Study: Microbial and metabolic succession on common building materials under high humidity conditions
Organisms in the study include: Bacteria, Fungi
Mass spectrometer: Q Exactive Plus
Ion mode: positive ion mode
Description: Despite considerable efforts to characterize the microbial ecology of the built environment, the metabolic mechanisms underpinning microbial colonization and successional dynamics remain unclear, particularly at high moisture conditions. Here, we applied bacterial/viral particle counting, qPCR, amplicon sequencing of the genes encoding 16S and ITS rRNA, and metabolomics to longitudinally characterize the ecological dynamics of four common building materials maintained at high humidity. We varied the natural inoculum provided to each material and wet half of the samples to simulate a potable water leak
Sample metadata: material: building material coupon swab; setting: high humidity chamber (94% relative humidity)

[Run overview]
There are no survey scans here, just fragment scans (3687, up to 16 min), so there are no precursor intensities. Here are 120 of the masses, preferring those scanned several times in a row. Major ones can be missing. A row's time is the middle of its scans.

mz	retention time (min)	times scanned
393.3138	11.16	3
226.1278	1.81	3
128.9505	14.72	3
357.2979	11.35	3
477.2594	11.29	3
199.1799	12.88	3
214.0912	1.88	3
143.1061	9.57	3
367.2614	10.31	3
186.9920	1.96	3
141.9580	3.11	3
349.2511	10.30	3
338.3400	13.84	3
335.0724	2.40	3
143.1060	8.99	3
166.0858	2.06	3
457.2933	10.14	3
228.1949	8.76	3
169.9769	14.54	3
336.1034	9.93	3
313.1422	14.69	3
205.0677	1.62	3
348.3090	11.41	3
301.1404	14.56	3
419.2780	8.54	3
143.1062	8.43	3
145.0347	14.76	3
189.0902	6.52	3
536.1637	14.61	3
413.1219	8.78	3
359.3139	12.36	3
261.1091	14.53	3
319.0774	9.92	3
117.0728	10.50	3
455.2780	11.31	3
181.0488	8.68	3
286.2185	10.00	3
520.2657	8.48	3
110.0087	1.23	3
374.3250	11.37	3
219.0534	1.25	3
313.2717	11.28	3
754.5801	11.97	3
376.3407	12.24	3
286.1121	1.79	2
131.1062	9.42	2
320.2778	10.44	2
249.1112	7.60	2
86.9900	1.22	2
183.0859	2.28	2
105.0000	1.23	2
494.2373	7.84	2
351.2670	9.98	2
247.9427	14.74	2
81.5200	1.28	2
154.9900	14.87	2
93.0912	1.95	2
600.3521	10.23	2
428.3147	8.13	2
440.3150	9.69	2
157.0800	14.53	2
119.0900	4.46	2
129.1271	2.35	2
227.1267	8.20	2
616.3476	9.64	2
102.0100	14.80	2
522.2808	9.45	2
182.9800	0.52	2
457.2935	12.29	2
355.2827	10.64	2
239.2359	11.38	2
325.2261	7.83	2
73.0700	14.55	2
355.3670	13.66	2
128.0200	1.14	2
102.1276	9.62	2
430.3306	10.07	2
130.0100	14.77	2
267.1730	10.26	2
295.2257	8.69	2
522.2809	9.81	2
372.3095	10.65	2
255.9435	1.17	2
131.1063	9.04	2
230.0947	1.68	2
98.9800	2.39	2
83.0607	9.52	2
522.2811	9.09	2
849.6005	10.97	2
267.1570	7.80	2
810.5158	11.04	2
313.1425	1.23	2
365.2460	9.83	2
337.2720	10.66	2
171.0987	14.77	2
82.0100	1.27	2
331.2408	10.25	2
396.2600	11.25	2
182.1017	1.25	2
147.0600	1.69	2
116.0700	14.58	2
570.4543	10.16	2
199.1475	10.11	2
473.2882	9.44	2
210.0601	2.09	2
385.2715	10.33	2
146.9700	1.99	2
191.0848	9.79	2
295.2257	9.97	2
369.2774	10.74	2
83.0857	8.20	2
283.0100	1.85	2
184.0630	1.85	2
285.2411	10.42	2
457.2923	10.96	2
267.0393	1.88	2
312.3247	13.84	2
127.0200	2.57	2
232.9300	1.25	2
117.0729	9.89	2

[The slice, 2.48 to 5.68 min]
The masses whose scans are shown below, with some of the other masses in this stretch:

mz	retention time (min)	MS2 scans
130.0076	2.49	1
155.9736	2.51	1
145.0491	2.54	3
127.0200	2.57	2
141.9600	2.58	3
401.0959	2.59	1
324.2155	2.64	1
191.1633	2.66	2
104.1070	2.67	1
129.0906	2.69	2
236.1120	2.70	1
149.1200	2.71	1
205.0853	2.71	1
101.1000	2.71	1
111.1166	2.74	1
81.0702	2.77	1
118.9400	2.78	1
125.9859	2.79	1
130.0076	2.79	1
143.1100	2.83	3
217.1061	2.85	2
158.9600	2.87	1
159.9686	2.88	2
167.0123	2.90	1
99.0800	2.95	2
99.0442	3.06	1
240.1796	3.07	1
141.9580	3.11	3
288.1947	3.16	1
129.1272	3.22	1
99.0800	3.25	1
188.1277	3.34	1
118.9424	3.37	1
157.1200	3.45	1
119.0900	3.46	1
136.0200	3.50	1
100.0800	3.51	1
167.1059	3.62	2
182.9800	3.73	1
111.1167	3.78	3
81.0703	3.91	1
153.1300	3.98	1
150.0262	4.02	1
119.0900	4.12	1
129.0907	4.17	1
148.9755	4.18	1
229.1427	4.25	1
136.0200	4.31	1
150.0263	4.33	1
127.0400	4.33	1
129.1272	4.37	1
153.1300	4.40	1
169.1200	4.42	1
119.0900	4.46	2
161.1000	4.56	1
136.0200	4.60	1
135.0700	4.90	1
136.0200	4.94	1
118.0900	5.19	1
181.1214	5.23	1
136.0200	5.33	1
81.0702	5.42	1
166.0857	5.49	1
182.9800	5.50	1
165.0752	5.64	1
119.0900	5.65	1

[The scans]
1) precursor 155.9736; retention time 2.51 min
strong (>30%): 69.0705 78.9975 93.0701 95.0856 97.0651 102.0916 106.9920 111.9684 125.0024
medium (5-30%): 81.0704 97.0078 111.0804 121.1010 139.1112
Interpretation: No annotation.

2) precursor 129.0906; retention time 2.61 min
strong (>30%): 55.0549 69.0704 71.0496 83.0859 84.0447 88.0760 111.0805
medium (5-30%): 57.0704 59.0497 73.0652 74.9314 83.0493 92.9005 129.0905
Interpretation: Ion C7H13O2+, likely [M+H]+ of C7H12O2; structure open. Estimated probability 0.91.
Fragment ions:
129.0905: precursor
111.0805: C7H11O+
83.0859: C6H11+
83.0493: C5H7O+
73.0652: C4H9O+
71.0496: C4H7O+
69.0704: C5H9+
59.0497: C3H7O+
57.0704: C4H9+
55.0549: C4H7+

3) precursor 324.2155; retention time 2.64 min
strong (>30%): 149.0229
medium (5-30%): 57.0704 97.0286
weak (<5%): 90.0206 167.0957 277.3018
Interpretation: Ion C18H30NO4+, likely [M+NH4]+ of C18H26O4; structure open. Estimated probability 0.93. Likely class: Benzene and substituted derivatives.
Fragment ions:
149.0229: C8H5O3+
97.0286: C5H5O2+
57.0704: C4H9+

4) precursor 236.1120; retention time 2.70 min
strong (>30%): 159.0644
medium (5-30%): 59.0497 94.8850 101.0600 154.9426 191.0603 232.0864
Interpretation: [M+NH4]+ of C9H14O6; probably triacetin, CC(=O)OCC(COC(C)=O)OC(C)=O or a near isomer. Estimated probability 0.80. Likely class: Carboxylic acids and derivatives.
Fragment ions:
159.0644: C7H11O4+
101.0600: C5H9O2+
59.0497: C3H7O+
Chance of each structure for C9H14O6 [M+NH4]+:
triacetin, CC(=O)OCC(COC(C)=O)OC(C)=O (0.40)
1,1-diacetyloxypropan-2-yl acetate, CC(=O)OC(C)C(OC(C)=O)OC(C)=O (0.06)
other (0.54)

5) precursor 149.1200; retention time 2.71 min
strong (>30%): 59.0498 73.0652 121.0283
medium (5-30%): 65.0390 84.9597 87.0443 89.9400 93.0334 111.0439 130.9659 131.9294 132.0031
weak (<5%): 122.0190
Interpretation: Unassigned.

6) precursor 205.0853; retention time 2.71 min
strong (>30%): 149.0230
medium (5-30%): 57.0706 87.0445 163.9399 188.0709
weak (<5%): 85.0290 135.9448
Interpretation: Composition C12H13O3+; not identified further. A better scan would help confirm this. Estimated probability 0.94.
Fragment ions:
149.0230: C8H5O3+
87.0445: C4H7O2+
57.0706: C4H9+

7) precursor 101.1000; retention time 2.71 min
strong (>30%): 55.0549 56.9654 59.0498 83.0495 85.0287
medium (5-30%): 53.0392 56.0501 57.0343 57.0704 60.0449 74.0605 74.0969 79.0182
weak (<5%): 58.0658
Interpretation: Not annotated.

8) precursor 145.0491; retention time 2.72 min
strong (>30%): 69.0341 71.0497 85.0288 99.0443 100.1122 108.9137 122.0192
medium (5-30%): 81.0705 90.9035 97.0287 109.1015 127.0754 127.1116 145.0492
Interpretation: Composition C6H9O4+; not identified further.

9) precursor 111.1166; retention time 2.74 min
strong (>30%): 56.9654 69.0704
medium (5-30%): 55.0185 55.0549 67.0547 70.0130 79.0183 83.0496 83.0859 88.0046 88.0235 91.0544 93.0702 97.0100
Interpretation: Tentative composition C8H15+. A better scan would help confirm this.

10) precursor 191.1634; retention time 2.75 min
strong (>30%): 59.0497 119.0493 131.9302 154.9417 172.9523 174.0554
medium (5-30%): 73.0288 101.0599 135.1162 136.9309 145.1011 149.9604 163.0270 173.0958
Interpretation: Ion C10H23O3+, likely [M+H]+ of C10H22O3; structure open. Some main peaks are unassigned, so the spectrum may be mixed.

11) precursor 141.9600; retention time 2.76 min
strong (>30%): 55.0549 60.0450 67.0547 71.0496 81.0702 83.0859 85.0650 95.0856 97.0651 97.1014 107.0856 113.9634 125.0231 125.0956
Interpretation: Unknown.

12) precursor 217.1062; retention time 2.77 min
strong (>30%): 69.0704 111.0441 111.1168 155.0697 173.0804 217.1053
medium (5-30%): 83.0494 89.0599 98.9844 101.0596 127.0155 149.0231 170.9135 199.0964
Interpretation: Ion C10H17O5+, likely [M+H]+ of C10H16O5; structure open. Estimated probability 0.86.
Fragment ions:
217.1053: precursor
199.0964: C10H15O4+
173.0804: C8H13O4+
155.0697: C8H11O3+
111.1168: C8H15+
111.0441: C6H7O2+
101.0596: C5H9O2+
89.0599: C4H9O2+
83.0494: C5H7O+
69.0704: C5H9+

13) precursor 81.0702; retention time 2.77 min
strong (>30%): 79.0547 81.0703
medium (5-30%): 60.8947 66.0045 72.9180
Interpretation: Composition C6H9+; not identified further. A better scan would help confirm this.

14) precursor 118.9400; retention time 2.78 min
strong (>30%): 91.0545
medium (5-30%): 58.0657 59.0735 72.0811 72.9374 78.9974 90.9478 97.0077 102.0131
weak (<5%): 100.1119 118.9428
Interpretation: Unassigned.

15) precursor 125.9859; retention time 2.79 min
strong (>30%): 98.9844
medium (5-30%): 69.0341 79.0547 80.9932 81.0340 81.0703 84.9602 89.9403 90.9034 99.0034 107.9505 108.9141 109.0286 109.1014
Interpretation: No confident match or formula.

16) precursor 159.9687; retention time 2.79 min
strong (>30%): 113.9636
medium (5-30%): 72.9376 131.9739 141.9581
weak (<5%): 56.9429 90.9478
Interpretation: Reads as inorganic or metal-containing ion. Estimated probability 0.80.

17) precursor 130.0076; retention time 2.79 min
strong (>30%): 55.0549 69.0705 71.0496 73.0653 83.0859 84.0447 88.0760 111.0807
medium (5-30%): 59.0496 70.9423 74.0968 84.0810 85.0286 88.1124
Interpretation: By mass alone: 85.0286 C4H5O2+.

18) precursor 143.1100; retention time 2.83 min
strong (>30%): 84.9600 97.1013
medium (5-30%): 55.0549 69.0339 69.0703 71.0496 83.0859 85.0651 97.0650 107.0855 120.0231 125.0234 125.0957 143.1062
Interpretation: Unassigned.

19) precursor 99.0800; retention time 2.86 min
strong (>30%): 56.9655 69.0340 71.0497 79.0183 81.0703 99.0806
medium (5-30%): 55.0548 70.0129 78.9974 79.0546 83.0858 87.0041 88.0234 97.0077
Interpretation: Ion C6H11O+, likely [M+H]+ of C6H10O; structure open.

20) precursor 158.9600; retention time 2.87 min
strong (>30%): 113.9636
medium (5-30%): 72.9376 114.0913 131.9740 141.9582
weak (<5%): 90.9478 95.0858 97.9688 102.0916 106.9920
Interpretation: Reads as inorganic or metal-containing ion. Estimated probability 0.80.

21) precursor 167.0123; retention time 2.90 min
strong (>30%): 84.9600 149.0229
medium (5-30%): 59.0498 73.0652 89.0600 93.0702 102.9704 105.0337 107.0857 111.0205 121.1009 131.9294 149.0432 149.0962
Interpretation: By mass alone: 59.0498 C3H7O+.

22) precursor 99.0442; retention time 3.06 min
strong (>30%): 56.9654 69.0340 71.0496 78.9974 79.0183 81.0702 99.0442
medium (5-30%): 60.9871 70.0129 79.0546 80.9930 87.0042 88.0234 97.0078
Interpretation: Composition C5H7O2+; not identified further. Possibly formed in the source.

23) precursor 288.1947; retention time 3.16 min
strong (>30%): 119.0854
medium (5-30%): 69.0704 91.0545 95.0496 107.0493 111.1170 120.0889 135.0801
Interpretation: Ion C18H26NO2+, likely [M+NH4]+ of C18H22O2; structure open. Estimated probability 0.97. Likely class: Benzene and substituted derivatives.
Fragment ions:
135.0801: C9H11O+
119.0854: C9H11+
111.1170: C8H15+
107.0493: C7H7O+
95.0496: C6H7O+
91.0545: C7H7+
69.0704: C5H9+
Chance of each structure for C18H22O2 [M+NH4]+:
Dicumyl peroxide, CC(C)(OOC(C)(C)c1ccccc1)c1ccccc1 (0.10)
other (0.90)

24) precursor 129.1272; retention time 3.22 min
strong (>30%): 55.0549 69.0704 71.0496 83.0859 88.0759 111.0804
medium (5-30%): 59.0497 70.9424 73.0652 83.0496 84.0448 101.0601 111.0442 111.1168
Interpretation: Ion C8H17O+, likely [M+H]+ of C8H16O; structure open. Estimated probability 0.94.
Fragment ions:
111.1168: C8H15+
83.0859: C6H11+
73.0652: C4H9O+
71.0496: C4H7O+
69.0704: C5H9+
59.0497: C3H7O+
55.0549: C4H7+
Chance of each structure for C8H16O [M+H]+:
1-Octen-3-ol, C=CC(O)CCCCC (0.10)
3,4-dimethylhexanal, CCC(C)C(C)CC=O (0.03)
other (0.87)

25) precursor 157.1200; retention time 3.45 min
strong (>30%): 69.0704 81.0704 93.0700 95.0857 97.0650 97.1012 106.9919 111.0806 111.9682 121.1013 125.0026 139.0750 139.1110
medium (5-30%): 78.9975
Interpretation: Composition C9H17O2+; not identified further. Estimated probability 0.92.
Fragment ions:
139.1110: C9H15O+
121.1013: C9H13+
111.0806: C7H11O+
97.1012: C7H13+
97.0650: C6H9O+
95.0857: C7H11+
93.0700: C7H9+
81.0704: C6H9+
69.0704: C5H9+

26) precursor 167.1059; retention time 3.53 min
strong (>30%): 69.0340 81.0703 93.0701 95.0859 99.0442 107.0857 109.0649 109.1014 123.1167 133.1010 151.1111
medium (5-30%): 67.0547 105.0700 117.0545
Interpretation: Composition C10H15O2+; not identified further. Estimated probability 0.98.
Fragment ions:
123.1167: C9H15+
109.1014: C8H13+
109.0649: C7H9O+
107.0857: C8H11+
105.0700: C8H9+
99.0442: C5H7O2+
95.0859: C7H11+
93.0701: C7H9+
81.0703: C6H9+
69.0340: C4H5O+
67.0547: C5H7+

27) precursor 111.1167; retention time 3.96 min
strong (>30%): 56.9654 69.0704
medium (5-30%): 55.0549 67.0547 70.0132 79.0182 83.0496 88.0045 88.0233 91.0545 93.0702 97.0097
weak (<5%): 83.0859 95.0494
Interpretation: Composition C8H15+; not identified further. Estimated probability 1.00.
Fragment ions:
83.0859: C6H11+
69.0704: C5H9+
67.0547: C5H7+
55.0549: C4H7+

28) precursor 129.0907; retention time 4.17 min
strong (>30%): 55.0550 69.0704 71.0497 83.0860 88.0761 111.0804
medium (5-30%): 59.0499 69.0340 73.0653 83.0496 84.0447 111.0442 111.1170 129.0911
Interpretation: Ion C7H13O2+, likely [M+H]+ of C7H12O2; structure open. Estimated probability 0.92.
Fragment ions:
129.0911: precursor
111.0804: C7H11O+
83.0860: C6H11+
83.0496: C5H7O+
73.0653: C4H9O+
71.0497: C4H7O+
69.0704: C5H9+
69.0340: C4H5O+
59.0499: C3H7O+
55.0550: C4H7+

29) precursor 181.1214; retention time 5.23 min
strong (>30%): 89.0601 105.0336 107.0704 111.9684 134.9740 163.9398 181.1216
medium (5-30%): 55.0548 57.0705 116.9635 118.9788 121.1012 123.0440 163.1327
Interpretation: Ion C11H17O2+, likely [M+H]+ of C11H16O2; structure open. Some main peaks are unassigned, so the spectrum may be mixed.

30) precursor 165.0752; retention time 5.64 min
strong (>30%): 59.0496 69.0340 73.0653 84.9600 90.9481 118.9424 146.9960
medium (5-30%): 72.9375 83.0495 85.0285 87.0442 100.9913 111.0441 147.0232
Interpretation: Ion C6H13O5+, likely [M+H]+ of C6H12O5; structure open. Some main peaks are unassigned, so the spectrum may be mixed.

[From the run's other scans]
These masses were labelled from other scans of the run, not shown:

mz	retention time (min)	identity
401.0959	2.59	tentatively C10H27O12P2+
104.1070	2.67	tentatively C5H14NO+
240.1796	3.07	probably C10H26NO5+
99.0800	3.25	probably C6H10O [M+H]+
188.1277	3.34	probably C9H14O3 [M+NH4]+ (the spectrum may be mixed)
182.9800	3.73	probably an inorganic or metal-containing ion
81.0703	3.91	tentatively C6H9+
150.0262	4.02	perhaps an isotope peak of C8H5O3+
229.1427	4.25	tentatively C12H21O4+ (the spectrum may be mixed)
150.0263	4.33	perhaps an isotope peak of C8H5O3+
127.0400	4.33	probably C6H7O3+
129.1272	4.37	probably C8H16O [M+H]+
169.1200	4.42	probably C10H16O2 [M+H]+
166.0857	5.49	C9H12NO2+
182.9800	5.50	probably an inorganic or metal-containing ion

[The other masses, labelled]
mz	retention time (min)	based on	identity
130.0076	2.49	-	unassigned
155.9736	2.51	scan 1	unassigned
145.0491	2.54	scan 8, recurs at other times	probably C6H9O4+ (perhaps background, or a peak's tail)
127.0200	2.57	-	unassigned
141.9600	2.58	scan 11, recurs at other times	unassigned (perhaps background, or a peak's tail)
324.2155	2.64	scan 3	probably C18H26O4 [M+NH4]+
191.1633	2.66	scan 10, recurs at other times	probably C10H22O3 [M+H]+ (the spectrum may be mixed) (perhaps background, or a peak's tail)
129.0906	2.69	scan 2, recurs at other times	probably C7H12O2 [M+H]+ (perhaps background, or a peak's tail)
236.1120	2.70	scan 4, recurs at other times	likely triacetin or an isomer, C9H14O6 [M+NH4]+ (perhaps background, or a peak's tail)
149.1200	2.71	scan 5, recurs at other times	unassigned (perhaps background, or a peak's tail)
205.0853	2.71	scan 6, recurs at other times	probably C12H13O3+ (perhaps background, or a peak's tail)
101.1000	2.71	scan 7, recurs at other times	unassigned (perhaps background, or a peak's tail)
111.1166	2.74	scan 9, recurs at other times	tentatively C8H15+ (perhaps background, or a peak's tail)
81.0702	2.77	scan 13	probably C6H9+
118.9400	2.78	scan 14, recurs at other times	unassigned (perhaps background, or a peak's tail)
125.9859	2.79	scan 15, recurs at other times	unassigned (perhaps background, or a peak's tail)
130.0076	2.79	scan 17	unassigned
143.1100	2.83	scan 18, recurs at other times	unassigned (perhaps background, or a peak's tail)
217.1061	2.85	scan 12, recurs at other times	probably C10H16O5 [M+H]+ (perhaps background, or a peak's tail)
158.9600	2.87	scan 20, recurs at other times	probably an inorganic or metal-containing ion (perhaps background, or a peak's tail)
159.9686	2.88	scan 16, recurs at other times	probably an inorganic or metal-containing ion (perhaps background, or a peak's tail)
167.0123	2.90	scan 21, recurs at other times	unassigned (perhaps background, or a peak's tail)
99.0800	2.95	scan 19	probably C6H10O [M+H]+
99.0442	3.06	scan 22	probably C5H7O2+
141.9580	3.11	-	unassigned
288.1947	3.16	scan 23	probably C18H22O2 [M+NH4]+
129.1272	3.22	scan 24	probably C8H16O [M+H]+
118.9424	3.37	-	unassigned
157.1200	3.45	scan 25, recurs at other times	C9H17O2+ (perhaps background, or a peak's tail)
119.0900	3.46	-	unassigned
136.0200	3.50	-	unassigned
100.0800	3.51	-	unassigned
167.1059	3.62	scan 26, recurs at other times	C10H15O2+ (perhaps background, or a peak's tail)
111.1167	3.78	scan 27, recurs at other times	C8H15+ (perhaps background, or a peak's tail)
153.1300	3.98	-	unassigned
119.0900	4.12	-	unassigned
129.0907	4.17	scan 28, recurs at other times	probably C7H12O2 [M+H]+ (perhaps background, or a peak's tail)
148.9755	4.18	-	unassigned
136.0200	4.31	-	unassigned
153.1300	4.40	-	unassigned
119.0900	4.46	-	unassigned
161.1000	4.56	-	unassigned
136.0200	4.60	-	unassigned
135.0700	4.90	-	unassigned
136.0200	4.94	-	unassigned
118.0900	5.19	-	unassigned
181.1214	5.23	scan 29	probably C11H16O2 [M+H]+ (the spectrum may be mixed)
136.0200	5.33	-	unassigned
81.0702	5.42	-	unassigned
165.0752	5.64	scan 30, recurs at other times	probably C6H12O5 [M+H]+ (the spectrum may be mixed) (perhaps background, or a peak's tail)
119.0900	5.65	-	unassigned